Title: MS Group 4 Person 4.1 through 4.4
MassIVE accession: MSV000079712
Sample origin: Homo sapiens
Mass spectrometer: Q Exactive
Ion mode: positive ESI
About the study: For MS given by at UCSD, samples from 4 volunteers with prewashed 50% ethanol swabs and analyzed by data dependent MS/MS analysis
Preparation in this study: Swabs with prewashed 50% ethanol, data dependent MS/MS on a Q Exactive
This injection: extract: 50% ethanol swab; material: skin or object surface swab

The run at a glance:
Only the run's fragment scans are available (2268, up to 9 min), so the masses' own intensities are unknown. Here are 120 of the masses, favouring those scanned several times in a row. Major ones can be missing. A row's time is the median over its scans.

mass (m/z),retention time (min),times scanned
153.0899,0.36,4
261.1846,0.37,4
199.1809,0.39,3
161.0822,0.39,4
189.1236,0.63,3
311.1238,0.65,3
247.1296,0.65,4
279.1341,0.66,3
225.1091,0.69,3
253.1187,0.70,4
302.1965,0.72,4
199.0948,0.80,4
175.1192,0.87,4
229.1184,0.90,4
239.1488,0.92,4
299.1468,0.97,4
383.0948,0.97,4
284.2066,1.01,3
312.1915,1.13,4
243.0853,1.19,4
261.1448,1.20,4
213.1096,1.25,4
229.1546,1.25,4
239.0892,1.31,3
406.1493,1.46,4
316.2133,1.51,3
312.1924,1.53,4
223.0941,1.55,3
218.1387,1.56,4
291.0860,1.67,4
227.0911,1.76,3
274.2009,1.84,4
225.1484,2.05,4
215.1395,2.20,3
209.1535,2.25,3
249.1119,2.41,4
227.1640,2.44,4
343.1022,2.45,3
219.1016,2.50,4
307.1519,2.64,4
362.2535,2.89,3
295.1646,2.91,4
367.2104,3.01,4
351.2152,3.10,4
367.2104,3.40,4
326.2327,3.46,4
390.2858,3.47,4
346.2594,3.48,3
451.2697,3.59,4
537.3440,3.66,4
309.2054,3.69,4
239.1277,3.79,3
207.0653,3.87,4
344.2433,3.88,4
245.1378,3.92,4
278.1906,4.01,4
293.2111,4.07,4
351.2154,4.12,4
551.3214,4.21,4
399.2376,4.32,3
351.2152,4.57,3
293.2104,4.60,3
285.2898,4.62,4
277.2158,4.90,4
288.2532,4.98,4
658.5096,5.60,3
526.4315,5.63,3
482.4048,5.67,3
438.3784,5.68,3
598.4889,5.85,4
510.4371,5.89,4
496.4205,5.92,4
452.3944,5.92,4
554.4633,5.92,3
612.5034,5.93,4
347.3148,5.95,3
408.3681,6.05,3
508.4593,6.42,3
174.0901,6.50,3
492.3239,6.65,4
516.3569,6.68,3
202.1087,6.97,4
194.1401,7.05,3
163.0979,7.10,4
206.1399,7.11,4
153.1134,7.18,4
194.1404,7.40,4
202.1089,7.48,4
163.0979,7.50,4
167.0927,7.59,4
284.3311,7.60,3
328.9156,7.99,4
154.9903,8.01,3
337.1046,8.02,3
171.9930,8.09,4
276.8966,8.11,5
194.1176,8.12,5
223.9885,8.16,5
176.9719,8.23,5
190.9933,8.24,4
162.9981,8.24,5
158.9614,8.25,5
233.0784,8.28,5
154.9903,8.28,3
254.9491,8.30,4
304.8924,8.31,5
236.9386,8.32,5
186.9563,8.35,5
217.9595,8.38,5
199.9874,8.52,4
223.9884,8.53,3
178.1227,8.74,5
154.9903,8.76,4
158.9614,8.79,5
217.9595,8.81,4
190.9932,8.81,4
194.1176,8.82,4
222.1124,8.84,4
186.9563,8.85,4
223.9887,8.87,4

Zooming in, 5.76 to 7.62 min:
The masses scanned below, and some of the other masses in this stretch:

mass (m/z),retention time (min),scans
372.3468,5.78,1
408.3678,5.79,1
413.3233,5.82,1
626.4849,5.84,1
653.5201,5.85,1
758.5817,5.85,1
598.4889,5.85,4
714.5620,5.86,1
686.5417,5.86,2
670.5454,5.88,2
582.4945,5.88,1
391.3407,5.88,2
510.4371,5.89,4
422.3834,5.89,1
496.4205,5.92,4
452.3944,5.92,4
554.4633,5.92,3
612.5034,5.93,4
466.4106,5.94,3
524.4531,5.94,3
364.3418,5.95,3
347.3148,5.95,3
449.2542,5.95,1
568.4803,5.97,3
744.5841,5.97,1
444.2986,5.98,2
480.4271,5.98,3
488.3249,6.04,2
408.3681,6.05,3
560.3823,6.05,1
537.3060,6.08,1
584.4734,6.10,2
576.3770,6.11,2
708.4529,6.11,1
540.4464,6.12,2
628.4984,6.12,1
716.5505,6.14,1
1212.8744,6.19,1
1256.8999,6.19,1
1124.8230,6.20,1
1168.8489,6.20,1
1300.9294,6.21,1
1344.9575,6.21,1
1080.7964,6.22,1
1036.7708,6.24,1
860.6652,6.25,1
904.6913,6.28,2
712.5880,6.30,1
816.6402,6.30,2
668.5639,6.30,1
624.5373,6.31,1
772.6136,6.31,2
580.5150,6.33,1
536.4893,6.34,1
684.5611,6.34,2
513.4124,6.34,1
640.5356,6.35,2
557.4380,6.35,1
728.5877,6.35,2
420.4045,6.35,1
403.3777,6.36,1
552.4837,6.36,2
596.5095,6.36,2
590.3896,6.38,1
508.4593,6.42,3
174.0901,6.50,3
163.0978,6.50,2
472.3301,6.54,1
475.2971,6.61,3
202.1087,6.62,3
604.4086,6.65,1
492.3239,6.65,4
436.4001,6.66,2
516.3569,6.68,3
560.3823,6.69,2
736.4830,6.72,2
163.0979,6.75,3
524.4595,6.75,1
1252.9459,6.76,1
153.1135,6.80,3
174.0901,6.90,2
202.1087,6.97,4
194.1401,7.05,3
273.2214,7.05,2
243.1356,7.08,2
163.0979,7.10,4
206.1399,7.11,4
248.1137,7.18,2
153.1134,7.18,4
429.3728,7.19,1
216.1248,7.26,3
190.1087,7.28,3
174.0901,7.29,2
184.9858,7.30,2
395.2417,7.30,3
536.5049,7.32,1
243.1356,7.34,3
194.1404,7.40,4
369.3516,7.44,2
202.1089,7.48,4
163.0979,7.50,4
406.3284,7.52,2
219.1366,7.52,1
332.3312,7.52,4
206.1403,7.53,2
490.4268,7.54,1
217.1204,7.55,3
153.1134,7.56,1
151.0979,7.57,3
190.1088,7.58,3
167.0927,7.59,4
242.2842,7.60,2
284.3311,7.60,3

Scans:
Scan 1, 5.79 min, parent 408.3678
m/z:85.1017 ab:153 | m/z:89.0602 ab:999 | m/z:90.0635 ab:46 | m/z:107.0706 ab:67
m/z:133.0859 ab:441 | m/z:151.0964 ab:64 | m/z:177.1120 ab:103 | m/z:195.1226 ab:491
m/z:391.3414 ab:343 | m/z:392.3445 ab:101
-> [M+NH4]+ of C22H46O5; a weak lead is 2-[2-[2-(2-tetradecoxyethoxy)ethoxy]ethoxy]ethanol, CCCCCCCCCCCCCCOCCOCCOCCOCCO or something close to it. Class: Organooxygen compounds.
Assigned peaks: m/z 85.1017 C6H13+ | m/z 107.0706 C4H11O3+ | m/z 151.0964 C6H15O4+ | m/z 195.1226 C8H19O5+ | m/z 391.3414 C22H47O5+ (NH3 lost)

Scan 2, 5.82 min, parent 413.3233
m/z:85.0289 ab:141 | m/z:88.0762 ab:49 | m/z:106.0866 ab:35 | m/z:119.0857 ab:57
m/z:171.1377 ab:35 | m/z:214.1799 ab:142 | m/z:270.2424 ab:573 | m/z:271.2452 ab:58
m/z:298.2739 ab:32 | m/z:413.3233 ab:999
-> Comes out with scan 1, and together they fit one molecule, C22H46O5, as [M+NH4]+ there and [M+Na]+ here. The ion is then C22H46NaO5+.

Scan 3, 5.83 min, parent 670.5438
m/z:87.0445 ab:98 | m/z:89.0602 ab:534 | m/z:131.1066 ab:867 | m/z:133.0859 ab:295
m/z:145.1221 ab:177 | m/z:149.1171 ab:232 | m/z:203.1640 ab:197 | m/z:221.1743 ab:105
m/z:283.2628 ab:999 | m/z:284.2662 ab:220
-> Best ion formula, uncertain: C35H76NO10+. A better scan would help confirm this.
Chance of each structure for C35H72O10 [M+NH4]+: CCCCCCCCCCCCCCCCCOCCOCCOCCOCCOCCOCCOCCOCCOCCO, p=23% | CCCCCCCCCCCCCCCOCCOCCOCCOCCOCCOCCOCCOCCOCCOCC, p=3% | other, p=74%
Assigned peaks: m/z 87.0445 C4H7O2+ | m/z 131.1066 C7H15O2+ | m/z 145.1221 C8H17O2+ | m/z 149.1171 C7H17O3+ | m/z 203.1640 C11H23O3+ | m/z 221.1743 C11H25O4+ | m/z 283.2628 C18H35O2+

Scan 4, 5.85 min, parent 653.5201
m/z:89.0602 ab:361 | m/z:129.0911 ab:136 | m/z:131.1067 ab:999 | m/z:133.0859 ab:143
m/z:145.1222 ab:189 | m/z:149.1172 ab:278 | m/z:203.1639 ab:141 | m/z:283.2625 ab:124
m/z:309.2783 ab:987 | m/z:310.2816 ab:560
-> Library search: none. No confident formula. By mass alone: 149.1172 C7H17O3+, 145.1222 C8H17O2+, 133.0859 C6H13O3+, 131.1067 C7H15O2+, 129.0911 C7H13O2+, 89.0602 C4H9O2+. Often a marker: 89.0602 (polyethylene glycol unit); isomers are possible.

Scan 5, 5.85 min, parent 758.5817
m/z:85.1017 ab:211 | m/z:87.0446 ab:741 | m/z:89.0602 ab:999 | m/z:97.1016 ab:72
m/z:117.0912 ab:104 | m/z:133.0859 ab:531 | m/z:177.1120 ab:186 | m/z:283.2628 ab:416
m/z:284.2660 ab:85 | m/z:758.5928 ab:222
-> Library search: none. No confident formula. By mass alone: 133.0859 C6H13O3+, 117.0912 C6H13O2+, 97.1016 C7H13+, 89.0602 C4H9O2+, 87.0446 C4H7O2+, 85.1017 C6H13+. Often a marker: 133.0859 (polyethylene glycol unit), 89.0602 (polyethylene glycol unit); isomers are possible.

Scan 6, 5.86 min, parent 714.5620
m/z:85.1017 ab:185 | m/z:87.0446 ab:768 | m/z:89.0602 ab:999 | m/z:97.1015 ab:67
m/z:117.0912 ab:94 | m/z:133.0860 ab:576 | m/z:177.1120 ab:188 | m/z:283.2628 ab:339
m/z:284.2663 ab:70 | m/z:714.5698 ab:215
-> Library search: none. No confident formula. By mass alone: 133.0860 C6H13O3+, 117.0912 C6H13O2+, 97.1015 C7H13+, 89.0602 C4H9O2+, 87.0446 C4H7O2+, 85.1017 C6H13+. Often a marker: 133.0860 (polyethylene glycol unit), 89.0602 (polyethylene glycol unit); isomers are possible.

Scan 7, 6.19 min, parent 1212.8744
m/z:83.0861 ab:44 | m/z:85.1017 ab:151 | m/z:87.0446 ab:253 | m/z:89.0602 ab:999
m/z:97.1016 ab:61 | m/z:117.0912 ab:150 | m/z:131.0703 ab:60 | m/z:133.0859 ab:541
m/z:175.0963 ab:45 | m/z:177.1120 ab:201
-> Likely formula C60H122O22 ([M+NH4]+, ion C60H126NO22+).
Chance of each structure for C60H122O22 [M+NH4]+: CCCCCCCCCCCCCCCCCCOCCOCCOCCOCCOCCOCCOCCOCCOCCOCCOCCOCCOCCOCCOCCOCCOCCOCCOCCOCCOCCO, p=42% | other, p=58%
Assigned peaks: m/z 83.0861 C6H11+ | m/z 85.1017 C6H13+ | m/z 87.0446 C4H7O2+ | m/z 89.0602 C4H9O2+ | m/z 97.1016 C7H13+ | m/z 117.0912 C6H13O2+ | m/z 131.0703 C6H11O3+ | m/z 133.0859 C6H13O3+ | m/z 175.0963 C8H15O4+ | m/z 177.1120 C8H17O4+

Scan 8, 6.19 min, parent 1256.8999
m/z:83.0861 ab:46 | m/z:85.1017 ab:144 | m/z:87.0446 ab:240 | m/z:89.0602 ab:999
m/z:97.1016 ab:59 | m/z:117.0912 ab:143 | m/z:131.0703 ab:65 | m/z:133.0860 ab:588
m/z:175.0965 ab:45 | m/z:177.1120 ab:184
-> Likely formula C62H126O23 ([M+NH4]+, ion C62H130NO23+).
Chance of each structure for C62H126O23 [M+NH4]+: CCCCCCCCCCCCCCCCCCOCCOCCOCCOCCOCCOCCOCCOCCOCCOCCOCCOCCOCCOCCOCCOCCOCCOCCOCCOCCOCCOCCO, p=41% | other, p=59%
Assigned peaks: m/z 83.0861 C6H11+ | m/z 85.1017 C6H13+ | m/z 87.0446 C4H7O2+ | m/z 89.0602 C4H9O2+ | m/z 97.1016 C7H13+ | m/z 117.0912 C6H13O2+ | m/z 131.0703 C6H11O3+ | m/z 133.0860 C6H13O3+ | m/z 175.0965 C8H15O4+ | m/z 177.1120 C8H17O4+

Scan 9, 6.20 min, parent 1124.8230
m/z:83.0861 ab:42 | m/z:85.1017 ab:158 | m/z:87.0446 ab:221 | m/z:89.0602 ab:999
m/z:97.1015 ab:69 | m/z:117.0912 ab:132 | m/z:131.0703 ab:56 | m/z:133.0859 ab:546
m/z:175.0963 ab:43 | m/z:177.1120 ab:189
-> [M+NH4]+ of C56H114O20; a weak lead is CCCCCCCCCCCCCCCCCCOCCOCCOCCOCCOCCOCCOCCOCCOCCOCCOCCOCCOCCOCCOCCOCCOCCOCCOCCO or something close to it.
Chance of each structure for C56H114O20 [M+NH4]+: CCCCCCCCCCCCCCCCCCOCCOCCOCCOCCOCCOCCOCCOCCOCCOCCOCCOCCOCCOCCOCCOCCOCCOCCOCCO, p=41% | other, p=59%
Assigned peaks: m/z 83.0861 C6H11+ | m/z 85.1017 C6H13+ | m/z 87.0446 C4H7O2+ | m/z 89.0602 C4H9O2+ | m/z 97.1015 C7H13+ | m/z 117.0912 C6H13O2+ | m/z 131.0703 C6H11O3+ | m/z 133.0859 C6H13O3+ | m/z 175.0963 C8H15O4+ | m/z 177.1120 C8H17O4+

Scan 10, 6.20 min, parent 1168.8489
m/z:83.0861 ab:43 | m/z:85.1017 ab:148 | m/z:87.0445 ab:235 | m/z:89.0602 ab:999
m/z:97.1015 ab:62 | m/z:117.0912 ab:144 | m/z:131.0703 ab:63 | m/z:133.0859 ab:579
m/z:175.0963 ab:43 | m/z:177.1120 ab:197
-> [M+NH4]+ of C58H118O21; a weak lead is CCCCCCCCCCCCCCCCCCOCCOCCOCCOCCOCCOCCOCCOCCOCCOCCOCCOCCOCCOCCOCCOCCOCCOCCOCCOCCO or something close to it.
Assigned peaks: m/z 83.0861 C6H11+ | m/z 85.1017 C6H13+ | m/z 87.0445 C4H7O2+ | m/z 89.0602 C4H9O2+ | m/z 97.1015 C7H13+ | m/z 117.0912 C6H13O2+ | m/z 131.0703 C6H11O3+ | m/z 133.0859 C6H13O3+ | m/z 175.0963 C8H15O4+ | m/z 177.1120 C8H17O4+

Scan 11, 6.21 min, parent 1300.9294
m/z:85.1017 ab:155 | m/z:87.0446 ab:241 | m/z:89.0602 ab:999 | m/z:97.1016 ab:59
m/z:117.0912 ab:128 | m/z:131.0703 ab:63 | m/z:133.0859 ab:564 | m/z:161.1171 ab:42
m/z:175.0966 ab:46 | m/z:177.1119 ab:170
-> Likely formula C64H130O24 ([M+NH4]+, ion C64H134NO24+).
Chance of each structure for C64H130O24 [M+NH4]+: CCCCCCCCCCCCCCCCCCOCCOCCOCCOCCOCCOCCOCCOCCOCCOCCOCCOCCOCCOCCOCCOCCOCCOCCOCCOCCOCCOCCOCCO, p=49% | other, p=51%
Assigned peaks: m/z 85.1017 C6H13+ | m/z 87.0446 C4H7O2+ | m/z 89.0602 C4H9O2+ | m/z 97.1016 C7H13+ | m/z 117.0912 C6H13O2+ | m/z 131.0703 C6H11O3+ | m/z 133.0859 C6H13O3+ | m/z 161.1171 C8H17O3+ | m/z 175.0966 C8H15O4+ | m/z 177.1119 C8H17O4+

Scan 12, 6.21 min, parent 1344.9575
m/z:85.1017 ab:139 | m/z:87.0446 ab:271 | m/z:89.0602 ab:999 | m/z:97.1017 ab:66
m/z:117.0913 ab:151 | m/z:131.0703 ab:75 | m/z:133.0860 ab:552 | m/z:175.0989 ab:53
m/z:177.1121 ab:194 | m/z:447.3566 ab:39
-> Best ion formula, uncertain: C66H138NO25+.
Chance of each structure for C66H134O25 [M+NH4]+: CCCCCCCCCCCCCCCCCCOCCOCCOCCOCCOCCOCCOCCOCCOCCOCCOCCOCCOCCOCCOCCOCCOCCOCCOCCOCCOCCOCCOCCOCCO, p=42% | other, p=58%
Assigned peaks: m/z 85.1017 C6H13+ | m/z 87.0446 C4H7O2+ | m/z 89.0602 C4H9O2+ | m/z 97.1017 C7H13+ | m/z 117.0913 C6H13O2+ | m/z 131.0703 C6H11O3+ | m/z 133.0860 C6H13O3+ | m/z 177.1121 C8H17O4+

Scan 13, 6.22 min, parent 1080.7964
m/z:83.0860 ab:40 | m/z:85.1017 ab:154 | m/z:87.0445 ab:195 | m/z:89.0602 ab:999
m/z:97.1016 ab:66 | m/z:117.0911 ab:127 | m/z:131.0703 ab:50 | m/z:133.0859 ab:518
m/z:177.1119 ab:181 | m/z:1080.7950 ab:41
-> Likely formula C54H110O19 ([M+NH4]+, ion C54H114NO19+).
Chance of each structure for C54H110O19 [M+NH4]+: CCCCCCCCCCCCCCCCCCOCCOCCOCCOCCOCCOCCOCCOCCOCCOCCOCCOCCOCCOCCOCCOCCOCCOCCO, p=48% | other, p=52%
Assigned peaks: m/z 85.1017 C6H13+ | m/z 87.0445 C4H7O2+ | m/z 89.0602 C4H9O2+ | m/z 97.1016 C7H13+ | m/z 117.0911 C6H13O2+ | m/z 131.0703 C6H11O3+ | m/z 133.0859 C6H13O3+ | m/z 177.1119 C8H17O4+ | m/z 1080.7950 C54H114NO19+ precursor

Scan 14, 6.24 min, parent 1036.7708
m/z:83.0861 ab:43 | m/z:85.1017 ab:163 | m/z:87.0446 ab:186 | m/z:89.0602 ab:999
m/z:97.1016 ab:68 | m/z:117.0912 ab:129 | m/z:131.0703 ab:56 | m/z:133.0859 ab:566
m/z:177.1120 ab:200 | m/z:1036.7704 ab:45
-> Likely formula C52H106O18 ([M+NH4]+, ion C52H110NO18+).
Chance of each structure for C52H106O18 [M+NH4]+: CCCCCCCCCCCCCCCCCCOCCOCCOCCOCCOCCOCCOCCOCCOCCOCCOCCOCCOCCOCCOCCOCCOCCO, p=48% | other, p=52%
Assigned peaks: m/z 83.0861 C6H11+ | m/z 85.1017 C6H13+ | m/z 87.0446 C4H7O2+ | m/z 89.0602 C4H9O2+ | m/z 97.1016 C7H13+ | m/z 117.0912 C6H13O2+ | m/z 131.0703 C6H11O3+ | m/z 133.0859 C6H13O3+ | m/z 177.1120 C8H17O4+ | m/z 1036.7704 C52H110NO18+ precursor

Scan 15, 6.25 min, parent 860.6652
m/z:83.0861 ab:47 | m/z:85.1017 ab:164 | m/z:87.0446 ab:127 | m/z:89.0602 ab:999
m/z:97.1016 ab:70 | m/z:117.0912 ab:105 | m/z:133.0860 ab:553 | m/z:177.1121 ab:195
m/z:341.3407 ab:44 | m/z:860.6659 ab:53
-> [M+NH4]+ of C44H90O14; a weak lead is CCCCCCCCCCCCCCCCCCOCCOCCOCCOCCOCCOCCOCCOCCOCCOCCOCCOCCOCCO or something close to it. Class: Organooxygen compounds.
Assigned peaks: m/z 83.0861 C6H11+ | m/z 85.1017 C6H13+ | m/z 87.0446 C4H7O2+ | m/z 89.0602 C4H9O2+ | m/z 97.1016 C7H13+ | m/z 117.0912 C6H13O2+ | m/z 133.0860 C6H13O3+ | m/z 177.1121 C8H17O4+ | m/z 341.3407 C22H45O2+ | m/z 860.6659 C44H94NO14+ precursor

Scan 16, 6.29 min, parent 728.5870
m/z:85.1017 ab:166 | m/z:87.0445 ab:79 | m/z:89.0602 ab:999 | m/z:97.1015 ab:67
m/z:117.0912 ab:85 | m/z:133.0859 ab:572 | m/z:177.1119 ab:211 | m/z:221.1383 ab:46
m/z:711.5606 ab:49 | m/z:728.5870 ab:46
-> [M+NH4]+ of C38H78O11; a weak lead is CCCCCCCCCCCCCCCCCCOCCOCCOCCOCCOCCOCCOCCOCCOCCOCCO or something close to it.
Assigned peaks: m/z 85.1017 C6H13+ | m/z 87.0445 C4H7O2+ | m/z 97.1015 C7H13+ | m/z 117.0912 C6H13O2+ | m/z 711.5606 C38H79O11+ (NH3 lost) | m/z 728.5870 C38H82NO11+ precursor

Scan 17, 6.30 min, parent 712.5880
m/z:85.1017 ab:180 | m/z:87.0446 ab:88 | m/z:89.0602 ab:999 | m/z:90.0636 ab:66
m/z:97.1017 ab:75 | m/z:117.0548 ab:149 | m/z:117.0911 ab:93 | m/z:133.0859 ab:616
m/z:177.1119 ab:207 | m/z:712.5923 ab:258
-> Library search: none. No confident formula. By mass alone: 133.0859 C6H13O3+, 117.0911 C6H13O2+, 117.0548 C5H9O3+, 97.1017 C7H13+, 89.0602 C4H9O2+, 87.0446 C4H7O2+, 85.1017 C6H13+. Often a marker: 133.0859 (polyethylene glycol unit), 89.0602 (polyethylene glycol unit); isomers are possible.

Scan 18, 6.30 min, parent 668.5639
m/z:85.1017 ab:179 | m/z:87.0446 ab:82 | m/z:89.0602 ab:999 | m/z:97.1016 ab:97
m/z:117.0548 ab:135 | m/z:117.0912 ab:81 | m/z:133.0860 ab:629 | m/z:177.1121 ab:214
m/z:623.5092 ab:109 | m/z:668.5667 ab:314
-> Likely formula C36H74O9 ([M+NH4]+, ion C36H78NO9+).
Chance of each structure for C36H74O9 [M+NH4]+: CCCCCCCCCCOCCOCCOCCOCCOCCOCCOCCOCCOCCCCCCCCCC, p=26% | CCCCCCCCCCCCCCCCCCCCOCCOCCOCCOCCOCCOCCOCCOCCO (in silico), p=7% | other, p=67%
Assigned peaks: m/z 85.1017 C6H13+ | m/z 87.0446 C4H7O2+ | m/z 97.1016 C7H13+ | m/z 117.0548 C5H9O3+ | m/z 117.0912 C6H13O2+ | m/z 623.5092 C34H71O9+ (C2H7N lost) | m/z 668.5667 C36H78NO9+ precursor

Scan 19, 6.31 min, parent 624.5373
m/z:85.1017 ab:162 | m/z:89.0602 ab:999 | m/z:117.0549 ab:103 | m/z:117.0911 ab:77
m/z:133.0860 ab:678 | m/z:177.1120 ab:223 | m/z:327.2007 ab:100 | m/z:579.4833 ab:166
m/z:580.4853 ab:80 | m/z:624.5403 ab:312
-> Best ion formula, uncertain: C34H74NO8+. Class: Organooxygen compounds.
Chance of each structure for C34H70O8 [M+NH4]+: CCCCCCCCCCOCCOCCOCCOCCOCCOCCOCCOCCCCCCCCCC, p=30% | CC(C)CCCC(C)CCCC(C)CCCC(C)CCOCCOCCOCCOCCOCCOCCOCCO, p=6% | CCCCCCCCCCCCCCCCCCCCOCCOCCOCCOCCOCCOCCOCCO (in silico), p=6% | other, p=58%
Assigned peaks: m/z 85.1017 C6H13+ | m/z 117.0549 C5H9O3+ | m/z 117.0911 C6H13O2+ | m/z 327.2007 C14H31O8+ | m/z 579.4833 C32H67O8+ (C2H7N lost) | m/z 624.5403 C34H74NO8+ precursor

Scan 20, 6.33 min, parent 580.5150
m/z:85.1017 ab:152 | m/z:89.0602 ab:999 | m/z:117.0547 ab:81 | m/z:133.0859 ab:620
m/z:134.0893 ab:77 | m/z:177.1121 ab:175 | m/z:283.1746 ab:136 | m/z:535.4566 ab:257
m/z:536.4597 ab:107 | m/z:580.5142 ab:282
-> Likely formula C32H66O7 ([M+NH4]+, ion C32H70NO7+).
Chance of each structure for C32H66O7 [M+NH4]+: CCCCCCCCCCCCCCCCCCCCOCCOCCOCCOCCOCCOCCO (in silico), p=16% | CCCCCCCCCCCCCCCCCCOCCOCCOCCOCCOCCOCCOCC, p=3% | other, p=81%
Assigned peaks: m/z 85.1017 C6H13+ | m/z 117.0547 C5H9O3+ | m/z 283.1746 C12H27O7+ | m/z 535.4566 C30H63O7+ (C2H7N lost) | m/z 580.5142 C32H70NO7+ precursor

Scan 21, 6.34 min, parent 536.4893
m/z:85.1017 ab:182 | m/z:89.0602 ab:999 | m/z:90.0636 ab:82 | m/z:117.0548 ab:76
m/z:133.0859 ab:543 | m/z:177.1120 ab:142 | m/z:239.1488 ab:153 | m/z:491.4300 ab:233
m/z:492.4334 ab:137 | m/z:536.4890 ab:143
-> Likely formula C30H62O6 ([M+NH4]+, ion C30H66NO6+).
Chance of each structure for C30H62O6 [M+NH4]+: CCCCCCCCCCCCCCCCCCCCOCCOCCOCCOCCOCCO (in silico), p=15% | other, p=85%
Assigned peaks: m/z 85.1017 C6H13+ | m/z 117.0548 C5H9O3+ | m/z 239.1488 C10H23O6+ | m/z 491.4300 C28H59O6+ (C2H7N lost) | m/z 536.4890 C30H66NO6+ precursor

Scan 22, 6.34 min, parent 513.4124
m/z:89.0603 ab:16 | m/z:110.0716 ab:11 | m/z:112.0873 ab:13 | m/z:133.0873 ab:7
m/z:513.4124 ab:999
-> Best ion formula, uncertain: C28H58NaO6+. Another ion of the same compound would help confirm this.

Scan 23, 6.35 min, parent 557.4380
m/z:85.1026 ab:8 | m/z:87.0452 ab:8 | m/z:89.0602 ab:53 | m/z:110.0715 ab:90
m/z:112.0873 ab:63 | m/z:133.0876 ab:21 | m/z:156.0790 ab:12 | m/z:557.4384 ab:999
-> Best ion formula, uncertain: C30H62NaO7+. Another ion of the same compound would help confirm this.

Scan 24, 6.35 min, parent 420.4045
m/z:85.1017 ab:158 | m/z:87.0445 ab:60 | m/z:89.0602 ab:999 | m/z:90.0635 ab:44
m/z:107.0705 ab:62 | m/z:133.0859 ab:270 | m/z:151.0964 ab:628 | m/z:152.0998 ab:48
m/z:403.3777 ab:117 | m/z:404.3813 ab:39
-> [M+NH4]+ of C24H50O4; a weak lead is 2-[2-(2-octadecoxyethoxy)ethoxy]ethanol, CCCCCCCCCCCCCCCCCCOCCOCCOCCO or something close to it. Class: Organooxygen compounds.
Assigned peaks: m/z 85.1017 C6H13+ | m/z 87.0445 C4H7O2+ | m/z 107.0705 C4H11O3+ | m/z 151.0964 C6H15O4+ | m/z 403.3777 C24H51O4+ (NH3 lost)

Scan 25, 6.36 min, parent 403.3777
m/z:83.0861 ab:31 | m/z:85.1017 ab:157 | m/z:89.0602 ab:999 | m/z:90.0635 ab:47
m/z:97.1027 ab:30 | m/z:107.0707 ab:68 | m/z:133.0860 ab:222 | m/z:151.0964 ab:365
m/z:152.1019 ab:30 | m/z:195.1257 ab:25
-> Comes out with scan 24, and together they fit one molecule, C24H50O4, as [M+NH4]+ there and [M+H]+ here. [M+H]+ of C24H50O4; a weak lead is 2-[2-(2-octadecoxyethoxy)ethoxy]ethanol, CCCCCCCCCCCCCCCCCCOCCOCCOCCO or something close to it. Class: Organooxygen compounds.
Assigned peaks: m/z 85.1017 C6H13+ | m/z 107.0707 C4H11O3+ | m/z 151.0964 C6H15O4+

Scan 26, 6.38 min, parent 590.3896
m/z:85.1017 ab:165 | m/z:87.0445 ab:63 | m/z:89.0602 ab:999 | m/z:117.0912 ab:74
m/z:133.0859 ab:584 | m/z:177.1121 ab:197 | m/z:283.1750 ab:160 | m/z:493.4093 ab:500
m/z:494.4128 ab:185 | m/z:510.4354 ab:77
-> Best ion formula, uncertain: C27H60NO10S+.
Chance of each structure for C27H56O10S [M+NH4]+: CCCCCCCCCCCCCCCOCCOCCOCCOCCOCCOCCOS(=O)(=O)O, p=49% | other, p=51%
Assigned peaks: m/z 85.1017 C6H13+ | m/z 87.0445 C4H7O2+ | m/z 89.0602 C4H9O2+ | m/z 117.0912 C6H13O2+ | m/z 133.0859 C6H13O3+ | m/z 177.1121 C8H17O4+ | m/z 283.1750 C12H27O7+ | m/z 493.4093 C27H57O7+ (H3NO3S lost)

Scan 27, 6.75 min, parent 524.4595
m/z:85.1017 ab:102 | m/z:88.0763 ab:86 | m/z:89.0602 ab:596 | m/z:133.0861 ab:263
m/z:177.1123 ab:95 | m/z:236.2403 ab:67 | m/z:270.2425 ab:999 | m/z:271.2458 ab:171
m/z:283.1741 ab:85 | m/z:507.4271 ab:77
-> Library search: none. No confident formula. By mass alone: 133.0861 C6H13O3+, 89.0602 C4H9O2+, 88.0763 C4H10NO+, 85.1017 C6H13+. Often a marker: 133.0861 (polyethylene glycol unit), 89.0602 (polyethylene glycol unit); isomers are possible.

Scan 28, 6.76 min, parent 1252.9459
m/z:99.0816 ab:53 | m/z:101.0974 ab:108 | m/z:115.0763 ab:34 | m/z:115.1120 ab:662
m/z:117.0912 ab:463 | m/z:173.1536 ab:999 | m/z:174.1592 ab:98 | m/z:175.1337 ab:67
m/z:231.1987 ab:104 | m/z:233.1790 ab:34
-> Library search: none. No confident formula. By mass alone: 173.1536 C10H21O2+, 117.0912 C6H13O2+, 115.1120 C7H15O+.

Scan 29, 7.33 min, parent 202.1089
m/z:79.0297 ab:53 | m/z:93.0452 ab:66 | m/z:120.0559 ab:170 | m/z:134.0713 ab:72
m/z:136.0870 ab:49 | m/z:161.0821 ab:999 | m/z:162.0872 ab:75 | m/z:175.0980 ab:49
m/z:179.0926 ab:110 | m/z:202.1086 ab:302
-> The ion is C10H12N5+.
Assigned peaks: m/z 79.0297 C4H3N2+ | m/z 93.0452 C5H5N2+ | m/z 120.0559 C6H6N3+ (C4H6N2 lost) | m/z 134.0713 C7H8N3+ (C3H4N2 lost) | m/z 136.0870 C7H10N3+ (C3H2N2 lost) | m/z 161.0821 C8H9N4+ (C2H3N lost) | m/z 175.0980 C9H11N4+ (HCN lost) | m/z 202.1086 C10H12N5+ precursor

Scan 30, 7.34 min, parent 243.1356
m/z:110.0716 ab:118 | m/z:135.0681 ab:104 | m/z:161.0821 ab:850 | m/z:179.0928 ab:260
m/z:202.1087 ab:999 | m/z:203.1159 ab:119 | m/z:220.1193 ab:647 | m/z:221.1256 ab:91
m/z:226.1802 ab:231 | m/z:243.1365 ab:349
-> The ion is C12H15N6+. Another ion of the same compound would help confirm this.
Assigned peaks: m/z 110.0716 C5H8N3+ | m/z 161.0821 C8H9N4+ (C4H6N2 lost) | m/z 202.1087 C10H12N5+ (C2H3N lost) | m/z 203.1159 C10H13N5+• | m/z 243.1365 C12H15N6+ precursor

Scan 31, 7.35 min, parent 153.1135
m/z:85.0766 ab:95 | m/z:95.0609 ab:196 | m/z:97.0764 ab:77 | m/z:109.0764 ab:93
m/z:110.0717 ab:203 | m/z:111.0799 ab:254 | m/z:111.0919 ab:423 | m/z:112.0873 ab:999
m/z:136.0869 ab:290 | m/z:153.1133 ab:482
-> The ion is C7H13N4+.
Assigned peaks: m/z 85.0766 C4H9N2+ (C3H4N2 lost) | m/z 95.0609 C5H7N2+ (C2H6N2 lost) | m/z 97.0764 C5H9N2+ (C2H4N2 lost) | m/z 109.0764 C6H9N2+ (CH4N2 lost) | m/z 110.0717 C5H8N3+ (C2H5N lost) | m/z 111.0919 C6H11N2+ (CH2N2 lost) | m/z 112.0873 C5H10N3+ (C2H3N lost) | m/z 136.0869 C7H10N3+ (NH3 lost) | m/z 153.1133 C7H13N4+ precursor

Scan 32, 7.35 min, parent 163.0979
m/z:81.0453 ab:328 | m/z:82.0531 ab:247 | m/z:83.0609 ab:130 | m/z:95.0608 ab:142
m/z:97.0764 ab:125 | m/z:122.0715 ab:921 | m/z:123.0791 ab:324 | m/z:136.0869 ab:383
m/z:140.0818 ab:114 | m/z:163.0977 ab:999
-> The ion is C8H11N4+.
Assigned peaks: m/z 81.0453 C4H5N2+ (C4H6N2 lost) | m/z 83.0609 C4H7N2+ (C4H4N2 lost) | m/z 95.0608 C5H7N2+ (C3H4N2 lost) | m/z 97.0764 C5H9N2+ (C3H2N2 lost) | m/z 122.0715 C6H8N3+ (C2H3N lost) | m/z 123.0791 C6H9N3+• | m/z 136.0869 C7H10N3+ (HCN lost) | m/z 163.0977 C8H11N4+ precursor

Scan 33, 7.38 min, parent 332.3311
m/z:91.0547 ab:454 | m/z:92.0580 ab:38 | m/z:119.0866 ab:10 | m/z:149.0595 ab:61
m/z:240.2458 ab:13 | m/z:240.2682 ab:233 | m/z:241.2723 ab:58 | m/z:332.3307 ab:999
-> The ion is C23H42N+. Class: Benzene and substituted derivatives.
Assigned peaks: m/z 91.0547 C7H7+ | m/z 240.2682 C16H34N+ (C7H8 lost) | m/z 332.3307 C23H42N+ precursor

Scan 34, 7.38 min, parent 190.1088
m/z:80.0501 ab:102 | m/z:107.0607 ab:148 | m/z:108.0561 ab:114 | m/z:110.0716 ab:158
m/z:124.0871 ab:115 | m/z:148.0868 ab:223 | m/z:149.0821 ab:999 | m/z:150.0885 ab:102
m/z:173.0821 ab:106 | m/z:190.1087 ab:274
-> The ion is C9H12N5+.
Assigned peaks: m/z 80.0501 C5H6N+ | m/z 107.0607 C6H7N2+ (C3H5N3 lost) | m/z 108.0561 C5H6N3+ (C4H6N2 lost) | m/z 110.0716 C5H8N3+ (C4H4N2 lost) | m/z 124.0871 C6H10N3+ (C3H2N2 lost) | m/z 148.0868 C8H10N3+ (CH2N2 lost) | m/z 149.0821 C7H9N4+ (C2H3N lost) | m/z 173.0821 C9H9N4+ (NH3 lost) | m/z 190.1087 C9H12N5+ precursor

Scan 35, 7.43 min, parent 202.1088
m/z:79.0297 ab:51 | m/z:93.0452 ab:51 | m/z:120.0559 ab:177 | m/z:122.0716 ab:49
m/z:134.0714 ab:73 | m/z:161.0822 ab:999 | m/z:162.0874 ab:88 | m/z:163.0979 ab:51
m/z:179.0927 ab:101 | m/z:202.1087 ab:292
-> The ion is C10H12N5+.
Assigned peaks: m/z 79.0297 C4H3N2+ | m/z 93.0452 C5H5N2+ | m/z 120.0559 C6H6N3+ (C4H6N2 lost) | m/z 122.0716 C6H8N3+ (C4H4N2 lost) | m/z 134.0714 C7H8N3+ (C3H4N2 lost) | m/z 161.0822 C8H9N4+ (C2H3N lost) | m/z 163.0979 C8H11N4+ (C2HN lost) | m/z 202.1087 C10H12N5+ precursor

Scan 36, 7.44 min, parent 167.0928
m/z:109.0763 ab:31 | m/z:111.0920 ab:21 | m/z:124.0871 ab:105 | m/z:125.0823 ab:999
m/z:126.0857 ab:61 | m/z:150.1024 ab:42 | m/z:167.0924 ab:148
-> Likely formula C7H10N4O ([M+H]+, ion C7H11N4O+). Class: Organonitrogen compounds.
Chance of each structure for C7H10N4O [M+H]+: CC(=O)Nc1nc(C)nc(C)n1 (in silico), p=6% | CC(=O)Nc1nnc(C)c(C)n1 (in silico), p=5% | N-[6-(methylamino)pyrimidin-4-yl]acetamide, CNc1cc(NC(C)=O)ncn1, p=4% | other, p=85%
Assigned peaks: m/z 124.0871 C6H10N3+ (HNCO lost) | m/z 125.0823 C5H9N4+ (C2H2O lost) | m/z 167.0924 C7H11N4O+ precursor

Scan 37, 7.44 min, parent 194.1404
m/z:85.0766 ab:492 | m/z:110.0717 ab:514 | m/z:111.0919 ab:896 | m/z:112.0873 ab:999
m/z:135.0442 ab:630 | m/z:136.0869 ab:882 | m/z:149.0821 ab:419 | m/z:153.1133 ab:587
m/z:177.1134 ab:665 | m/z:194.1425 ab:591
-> The ion is C9H16N5+.
Assigned peaks: m/z 85.0766 C4H9N2+ | m/z 110.0717 C5H8N3+ (C4H8N2 lost) | m/z 111.0919 C6H11N2+ (C3H5N3 lost) | m/z 112.0873 C5H10N3+ (C4H6N2 lost) | m/z 136.0869 C7H10N3+ (C2H6N2 lost) | m/z 149.0821 C7H9N4+ (C2H7N lost) | m/z 153.1133 C7H13N4+ (C2H3N lost)

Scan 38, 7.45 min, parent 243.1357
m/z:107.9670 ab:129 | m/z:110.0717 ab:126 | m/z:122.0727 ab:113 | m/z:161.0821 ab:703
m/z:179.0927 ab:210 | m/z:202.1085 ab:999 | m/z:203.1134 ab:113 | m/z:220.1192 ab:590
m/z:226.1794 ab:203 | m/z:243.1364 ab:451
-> The ion is C12H15N6+. Another ion of the same compound would help confirm this.
Assigned peaks: m/z 110.0717 C5H8N3+ | m/z 161.0821 C8H9N4+ (C4H6N2 lost) | m/z 202.1085 C10H12N5+ (C2H3N lost) | m/z 243.1364 C12H15N6+ precursor

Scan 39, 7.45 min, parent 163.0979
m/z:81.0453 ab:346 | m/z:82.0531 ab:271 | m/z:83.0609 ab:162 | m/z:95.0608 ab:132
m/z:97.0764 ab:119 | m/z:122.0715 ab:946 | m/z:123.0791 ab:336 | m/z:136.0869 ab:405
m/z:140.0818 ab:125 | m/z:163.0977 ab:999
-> The ion is C8H11N4+.
Assigned peaks: m/z 81.0453 C4H5N2+ (C4H6N2 lost) | m/z 83.0609 C4H7N2+ (C4H4N2 lost) | m/z 95.0608 C5H7N2+ (C3H4N2 lost) | m/z 97.0764 C5H9N2+ (C3H2N2 lost) | m/z 122.0715 C6H8N3+ (C2H3N lost) | m/z 123.0791 C6H9N3+• | m/z 136.0869 C7H10N3+ (HCN lost) | m/z 163.0977 C8H11N4+ precursor

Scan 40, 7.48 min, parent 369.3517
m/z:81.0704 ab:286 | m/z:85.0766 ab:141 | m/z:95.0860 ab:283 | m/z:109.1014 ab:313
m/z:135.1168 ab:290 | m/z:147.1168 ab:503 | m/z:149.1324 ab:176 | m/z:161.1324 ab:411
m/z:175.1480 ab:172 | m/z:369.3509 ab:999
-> The ion is C27H45+. Class: Steroids and steroid derivatives.
Assigned peaks: m/z 81.0704 C6H9+ | m/z 95.0860 C7H11+ | m/z 109.1014 C8H13+ | m/z 135.1168 C10H15+ | m/z 147.1168 C11H15+ | m/z 149.1324 C11H17+ | m/z 161.1324 C12H17+ | m/z 175.1480 C13H19+ | m/z 369.3509 C27H45+ precursor

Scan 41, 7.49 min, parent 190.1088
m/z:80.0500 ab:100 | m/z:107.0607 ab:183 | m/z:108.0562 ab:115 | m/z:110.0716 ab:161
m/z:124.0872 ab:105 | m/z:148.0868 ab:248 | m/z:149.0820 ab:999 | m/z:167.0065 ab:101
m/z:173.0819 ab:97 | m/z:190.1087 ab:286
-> The ion is C9H12N5+.
Assigned peaks: m/z 80.0500 C5H6N+ | m/z 107.0607 C6H7N2+ (C3H5N3 lost) | m/z 108.0562 C5H6N3+ (C4H6N2 lost) | m/z 110.0716 C5H8N3+ (C4H4N2 lost) | m/z 124.0872 C6H10N3+ (C3H2N2 lost) | m/z 148.0868 C8H10N3+ (CH2N2 lost) | m/z 149.0820 C7H9N4+ (C2H3N lost) | m/z 173.0819 C9H9N4+ (NH3 lost) | m/z 190.1087 C9H12N5+ precursor

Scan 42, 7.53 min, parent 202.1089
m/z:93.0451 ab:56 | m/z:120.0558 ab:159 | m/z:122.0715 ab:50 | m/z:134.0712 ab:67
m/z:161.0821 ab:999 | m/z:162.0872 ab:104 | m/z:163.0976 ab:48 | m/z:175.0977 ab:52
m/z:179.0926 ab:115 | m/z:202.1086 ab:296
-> The ion is C10H12N5+.
Assigned peaks: m/z 93.0451 C5H5N2+ | m/z 120.0558 C6H6N3+ (C4H6N2 lost) | m/z 122.0715 C6H8N3+ (C4H4N2 lost) | m/z 134.0712 C7H8N3+ (C3H4N2 lost) | m/z 161.0821 C8H9N4+ (C2H3N lost) | m/z 163.0976 C8H11N4+ (C2HN lost) | m/z 175.0977 C9H11N4+ (HCN lost) | m/z 202.1086 C10H12N5+ precursor

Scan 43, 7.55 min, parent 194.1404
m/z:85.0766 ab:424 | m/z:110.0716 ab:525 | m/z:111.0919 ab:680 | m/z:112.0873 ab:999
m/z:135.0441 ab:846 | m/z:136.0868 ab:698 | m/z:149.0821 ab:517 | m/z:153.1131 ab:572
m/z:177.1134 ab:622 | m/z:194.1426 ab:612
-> The ion is C9H16N5+.
Assigned peaks: m/z 85.0766 C4H9N2+ | m/z 110.0716 C5H8N3+ (C4H8N2 lost) | m/z 111.0919 C6H11N2+ (C3H5N3 lost) | m/z 112.0873 C5H10N3+ (C4H6N2 lost) | m/z 136.0868 C7H10N3+ (C2H6N2 lost) | m/z 149.0821 C7H9N4+ (C2H7N lost) | m/z 153.1131 C7H13N4+ (C2H3N lost)

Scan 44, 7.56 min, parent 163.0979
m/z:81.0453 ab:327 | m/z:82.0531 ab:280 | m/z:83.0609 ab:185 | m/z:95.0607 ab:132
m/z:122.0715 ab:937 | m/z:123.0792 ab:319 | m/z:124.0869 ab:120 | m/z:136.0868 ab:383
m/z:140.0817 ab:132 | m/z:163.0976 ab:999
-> The ion is C8H11N4+.
Assigned peaks: m/z 81.0453 C4H5N2+ (C4H6N2 lost) | m/z 83.0609 C4H7N2+ (C4H4N2 lost) | m/z 95.0607 C5H7N2+ (C3H4N2 lost) | m/z 122.0715 C6H8N3+ (C2H3N lost) | m/z 123.0792 C6H9N3+• | m/z 124.0869 C6H10N3+ (C2HN lost) | m/z 136.0868 C7H10N3+ (HCN lost) | m/z 163.0976 C8H11N4+ precursor

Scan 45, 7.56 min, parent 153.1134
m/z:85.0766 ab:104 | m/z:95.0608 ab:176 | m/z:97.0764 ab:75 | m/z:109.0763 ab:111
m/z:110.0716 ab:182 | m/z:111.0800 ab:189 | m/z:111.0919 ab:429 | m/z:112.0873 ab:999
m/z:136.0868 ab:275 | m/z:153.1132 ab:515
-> The ion is C7H13N4+.
Assigned peaks: m/z 85.0766 C4H9N2+ (C3H4N2 lost) | m/z 95.0608 C5H7N2+ (C2H6N2 lost) | m/z 97.0764 C5H9N2+ (C2H4N2 lost) | m/z 109.0763 C6H9N2+ (CH4N2 lost) | m/z 110.0716 C5H8N3+ (C2H5N lost) | m/z 111.0919 C6H11N2+ (CH2N2 lost) | m/z 112.0873 C5H10N3+ (C2H3N lost) | m/z 136.0868 C7H10N3+ (NH3 lost) | m/z 153.1132 C7H13N4+ precursor

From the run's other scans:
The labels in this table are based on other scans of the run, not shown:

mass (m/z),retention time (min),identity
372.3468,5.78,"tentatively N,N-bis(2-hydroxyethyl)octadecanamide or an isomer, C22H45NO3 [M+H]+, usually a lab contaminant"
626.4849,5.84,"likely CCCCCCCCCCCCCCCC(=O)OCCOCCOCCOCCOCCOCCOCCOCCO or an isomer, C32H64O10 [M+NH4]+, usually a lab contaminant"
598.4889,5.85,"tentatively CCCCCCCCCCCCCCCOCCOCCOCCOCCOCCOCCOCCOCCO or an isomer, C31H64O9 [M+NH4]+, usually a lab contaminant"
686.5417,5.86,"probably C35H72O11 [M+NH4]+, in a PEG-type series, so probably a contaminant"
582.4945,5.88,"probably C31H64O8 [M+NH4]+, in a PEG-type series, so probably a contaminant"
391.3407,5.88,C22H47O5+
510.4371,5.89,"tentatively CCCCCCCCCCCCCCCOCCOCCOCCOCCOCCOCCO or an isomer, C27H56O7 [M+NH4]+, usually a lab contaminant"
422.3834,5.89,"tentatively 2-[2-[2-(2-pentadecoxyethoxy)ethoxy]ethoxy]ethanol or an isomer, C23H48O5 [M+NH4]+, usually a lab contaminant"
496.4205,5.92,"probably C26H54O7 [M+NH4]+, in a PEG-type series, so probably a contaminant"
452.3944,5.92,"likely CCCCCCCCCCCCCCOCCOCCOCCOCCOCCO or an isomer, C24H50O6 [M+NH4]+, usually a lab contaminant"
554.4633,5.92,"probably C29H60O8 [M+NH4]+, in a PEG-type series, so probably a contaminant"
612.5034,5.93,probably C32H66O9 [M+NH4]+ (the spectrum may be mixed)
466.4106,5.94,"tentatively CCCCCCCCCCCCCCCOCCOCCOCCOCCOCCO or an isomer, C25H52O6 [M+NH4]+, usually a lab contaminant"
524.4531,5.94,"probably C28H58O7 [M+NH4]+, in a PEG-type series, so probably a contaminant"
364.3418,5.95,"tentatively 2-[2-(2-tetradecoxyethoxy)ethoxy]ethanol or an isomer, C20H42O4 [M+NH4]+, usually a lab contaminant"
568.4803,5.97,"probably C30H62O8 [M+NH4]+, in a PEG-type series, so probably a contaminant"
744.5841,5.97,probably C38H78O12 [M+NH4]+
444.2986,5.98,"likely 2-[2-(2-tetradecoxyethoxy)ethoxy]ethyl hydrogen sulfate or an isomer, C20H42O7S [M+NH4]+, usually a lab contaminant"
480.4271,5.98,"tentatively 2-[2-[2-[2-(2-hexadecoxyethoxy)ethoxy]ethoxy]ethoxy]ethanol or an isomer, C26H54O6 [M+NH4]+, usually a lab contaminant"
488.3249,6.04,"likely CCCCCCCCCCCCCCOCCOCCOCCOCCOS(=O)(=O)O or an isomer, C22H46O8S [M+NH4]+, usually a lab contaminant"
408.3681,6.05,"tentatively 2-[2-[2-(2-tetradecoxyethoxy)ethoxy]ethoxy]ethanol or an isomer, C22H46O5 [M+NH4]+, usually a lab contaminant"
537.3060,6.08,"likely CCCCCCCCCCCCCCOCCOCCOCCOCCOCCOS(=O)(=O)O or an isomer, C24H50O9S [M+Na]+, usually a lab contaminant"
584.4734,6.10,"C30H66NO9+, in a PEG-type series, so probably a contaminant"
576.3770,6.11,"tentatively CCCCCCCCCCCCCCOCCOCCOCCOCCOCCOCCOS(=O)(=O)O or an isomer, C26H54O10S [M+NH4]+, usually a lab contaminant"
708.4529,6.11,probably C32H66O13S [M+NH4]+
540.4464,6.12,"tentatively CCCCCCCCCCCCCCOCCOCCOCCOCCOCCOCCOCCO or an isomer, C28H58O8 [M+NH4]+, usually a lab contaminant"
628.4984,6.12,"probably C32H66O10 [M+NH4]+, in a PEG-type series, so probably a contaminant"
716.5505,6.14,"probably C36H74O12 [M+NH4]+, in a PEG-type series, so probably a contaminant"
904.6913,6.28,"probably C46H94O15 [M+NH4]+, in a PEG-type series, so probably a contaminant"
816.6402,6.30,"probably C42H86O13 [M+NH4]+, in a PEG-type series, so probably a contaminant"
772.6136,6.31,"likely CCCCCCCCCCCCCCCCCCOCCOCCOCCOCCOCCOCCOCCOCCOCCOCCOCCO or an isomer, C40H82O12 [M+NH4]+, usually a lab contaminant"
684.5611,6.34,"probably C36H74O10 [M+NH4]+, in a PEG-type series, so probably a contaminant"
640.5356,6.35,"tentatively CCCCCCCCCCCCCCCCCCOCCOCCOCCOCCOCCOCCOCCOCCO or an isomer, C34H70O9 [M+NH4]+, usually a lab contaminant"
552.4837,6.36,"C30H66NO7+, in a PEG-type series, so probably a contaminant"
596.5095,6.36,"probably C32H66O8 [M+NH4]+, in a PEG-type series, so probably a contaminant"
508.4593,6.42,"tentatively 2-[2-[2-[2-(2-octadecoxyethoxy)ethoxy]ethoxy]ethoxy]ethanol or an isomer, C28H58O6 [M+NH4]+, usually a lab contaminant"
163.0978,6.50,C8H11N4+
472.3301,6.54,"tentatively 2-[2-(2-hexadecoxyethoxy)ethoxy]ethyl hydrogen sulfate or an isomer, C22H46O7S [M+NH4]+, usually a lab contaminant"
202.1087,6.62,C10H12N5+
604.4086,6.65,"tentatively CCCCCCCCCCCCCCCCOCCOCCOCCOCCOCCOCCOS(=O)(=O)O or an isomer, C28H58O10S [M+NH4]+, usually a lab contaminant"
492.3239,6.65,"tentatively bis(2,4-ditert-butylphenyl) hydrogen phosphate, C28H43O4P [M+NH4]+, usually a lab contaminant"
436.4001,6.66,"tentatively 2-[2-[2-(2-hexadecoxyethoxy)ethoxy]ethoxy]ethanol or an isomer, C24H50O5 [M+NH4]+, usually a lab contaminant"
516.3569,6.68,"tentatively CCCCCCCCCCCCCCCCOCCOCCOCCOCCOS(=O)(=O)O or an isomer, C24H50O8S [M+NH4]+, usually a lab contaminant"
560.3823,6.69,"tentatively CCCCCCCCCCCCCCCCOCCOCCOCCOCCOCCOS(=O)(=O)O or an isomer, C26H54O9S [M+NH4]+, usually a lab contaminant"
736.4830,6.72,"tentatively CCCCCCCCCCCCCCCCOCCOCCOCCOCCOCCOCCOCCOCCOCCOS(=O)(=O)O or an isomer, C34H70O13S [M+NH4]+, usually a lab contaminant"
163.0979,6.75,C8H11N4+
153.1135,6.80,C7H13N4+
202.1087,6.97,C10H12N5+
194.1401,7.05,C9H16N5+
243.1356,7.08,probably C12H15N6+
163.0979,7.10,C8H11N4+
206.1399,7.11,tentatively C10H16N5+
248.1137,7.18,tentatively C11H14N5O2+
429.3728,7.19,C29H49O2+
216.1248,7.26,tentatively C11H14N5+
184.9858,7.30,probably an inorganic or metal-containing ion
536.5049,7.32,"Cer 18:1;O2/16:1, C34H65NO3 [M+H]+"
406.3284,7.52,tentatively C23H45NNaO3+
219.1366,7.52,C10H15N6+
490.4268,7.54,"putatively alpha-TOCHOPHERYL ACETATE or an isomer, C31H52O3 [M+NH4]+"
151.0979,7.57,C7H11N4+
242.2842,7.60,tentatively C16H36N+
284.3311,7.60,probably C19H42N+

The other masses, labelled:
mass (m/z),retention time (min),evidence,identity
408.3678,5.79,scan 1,"tentatively 2-[2-[2-(2-tetradecoxyethoxy)ethoxy]ethoxy]ethanol or an isomer, C22H46O5 [M+NH4]+, usually a lab contaminant"
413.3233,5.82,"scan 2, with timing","probably [M+Na]+ of the molecule that gives 408.3678 (C22H46O5), usually a lab contaminant"
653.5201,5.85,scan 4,no label
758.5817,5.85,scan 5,no label
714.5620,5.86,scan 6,no label
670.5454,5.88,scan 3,"tentatively C35H76NO10+, in a PEG-type series, so probably a contaminant"
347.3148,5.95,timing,"probably [M+H]+ of the molecule that gives 364.3418 (tentatively 2-[2-(2-tetradecoxyethoxy)ethoxy]ethanol or an isomer), usually a lab contaminant"
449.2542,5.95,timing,"probably [M+Na]+ of the molecule that gives 444.2986 (C20H42O7S), usually a lab contaminant"
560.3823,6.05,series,"probably a PEG-type polymer or detergent, one of a series 44.026 Da apart in neutral mass"
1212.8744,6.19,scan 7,"probably C60H122O22 [M+NH4]+, in a PEG-type series, so probably a contaminant"
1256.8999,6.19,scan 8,"probably C62H126O23 [M+NH4]+, in a PEG-type series, so probably a contaminant"
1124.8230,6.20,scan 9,"tentatively CCCCCCCCCCCCCCCCCCOCCOCCOCCOCCOCCOCCOCCOCCOCCOCCOCCOCCOCCOCCOCCOCCOCCOCCOCCO or an isomer, C56H114O20 [M+NH4]+, usually a lab contaminant"
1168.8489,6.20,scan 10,"tentatively CCCCCCCCCCCCCCCCCCOCCOCCOCCOCCOCCOCCOCCOCCOCCOCCOCCOCCOCCOCCOCCOCCOCCOCCOCCOCCO or an isomer, C58H118O21 [M+NH4]+, usually a lab contaminant"
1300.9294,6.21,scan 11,"probably C64H130O24 [M+NH4]+, in a PEG-type series, so probably a contaminant"
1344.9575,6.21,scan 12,"tentatively C66H138NO25+, in a PEG-type series, so probably a contaminant"
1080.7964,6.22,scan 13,"probably C54H110O19 [M+NH4]+, in a PEG-type series, so probably a contaminant"
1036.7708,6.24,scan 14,"probably C52H106O18 [M+NH4]+, in a PEG-type series, so probably a contaminant"
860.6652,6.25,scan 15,"tentatively CCCCCCCCCCCCCCCCCCOCCOCCOCCOCCOCCOCCOCCOCCOCCOCCOCCOCCOCCO or an isomer, C44H90O14 [M+NH4]+, usually a lab contaminant"
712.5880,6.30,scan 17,no label
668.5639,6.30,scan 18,probably C36H74O9 [M+NH4]+
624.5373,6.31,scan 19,tentatively C34H74NO8+
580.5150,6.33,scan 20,probably C32H66O7 [M+NH4]+
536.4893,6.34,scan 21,probably C30H62O6 [M+NH4]+
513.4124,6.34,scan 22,tentatively C28H58NaO6+
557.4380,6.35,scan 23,tentatively C30H62NaO7+
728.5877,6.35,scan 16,"tentatively CCCCCCCCCCCCCCCCCCOCCOCCOCCOCCOCCOCCOCCOCCOCCOCCO or an isomer, C38H78O11 [M+NH4]+, usually a lab contaminant"
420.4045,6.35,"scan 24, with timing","probably [M+NH4]+ of the molecule that gives 403.3777 (tentatively 2-[2-(2-octadecoxyethoxy)ethoxy]ethanol or an isomer), usually a lab contaminant"
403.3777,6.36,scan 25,"tentatively 2-[2-(2-octadecoxyethoxy)ethoxy]ethanol or an isomer, C24H50O4 [M+H]+, usually a lab contaminant"
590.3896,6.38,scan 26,tentatively C27H60NO10S+
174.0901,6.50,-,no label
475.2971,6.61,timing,"probably [M+H]+ of the molecule that gives 492.3239 (C28H43O4P), usually a lab contaminant"
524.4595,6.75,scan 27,no label
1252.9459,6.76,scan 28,no label
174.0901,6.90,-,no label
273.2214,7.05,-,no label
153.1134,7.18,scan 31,C7H13N4+
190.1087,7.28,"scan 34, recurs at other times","C9H12N5+ (perhaps background, or a peak's tail)"
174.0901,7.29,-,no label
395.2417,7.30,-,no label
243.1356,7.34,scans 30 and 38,probably C12H15N6+
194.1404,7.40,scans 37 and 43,C9H16N5+
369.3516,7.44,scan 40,C27H45+
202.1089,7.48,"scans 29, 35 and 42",C10H12N5+
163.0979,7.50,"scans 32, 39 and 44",C8H11N4+
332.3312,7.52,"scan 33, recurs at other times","C23H42N+ (perhaps background, or a peak's tail)"
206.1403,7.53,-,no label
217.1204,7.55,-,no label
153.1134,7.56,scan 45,C7H13N4+
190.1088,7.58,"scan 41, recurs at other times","C9H12N5+ (perhaps background, or a peak's tail)"
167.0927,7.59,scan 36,probably C7H10N4O [M+H]+

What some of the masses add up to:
- At 5.79 min, 2 masses probably come from one molecule, tentatively 2-[2-[2-(2-tetradecoxyethoxy)ethoxy]ethoxy]ethanol or an isomer (C22H46O5), usually a lab contaminant: 408.3678 [M+NH4]+ and 413.3233 [M+Na]+.
- At 5.95 min, 2 masses probably come from one molecule, tentatively 2-[2-(2-tetradecoxyethoxy)ethoxy]ethanol or an isomer (C20H42O4), usually a lab contaminant: 364.3418 [M+NH4]+ and 347.3148 [M+H]+.
- At 5.98 min, 2 masses probably come from one molecule, likely 2-[2-(2-tetradecoxyethoxy)ethoxy]ethyl hydrogen sulfate or an isomer (C20H42O7S), usually a lab contaminant: 444.2986 [M+NH4]+ and 449.2542 [M+Na]+.
- At 6.36 min, 2 masses probably come from one molecule, tentatively 2-[2-(2-octadecoxyethoxy)ethoxy]ethanol or an isomer (C24H50O4), usually a lab contaminant: 403.3777 [M+H]+ and 420.4045 [M+NH4]+.
- At 6.65 min, 2 masses probably come from one molecule, tentatively bis(2,4-ditert-butylphenyl) hydrogen phosphate (C28H43O4P), usually a lab contaminant: 492.3239 [M+NH4]+ and 475.2971 [M+H]+.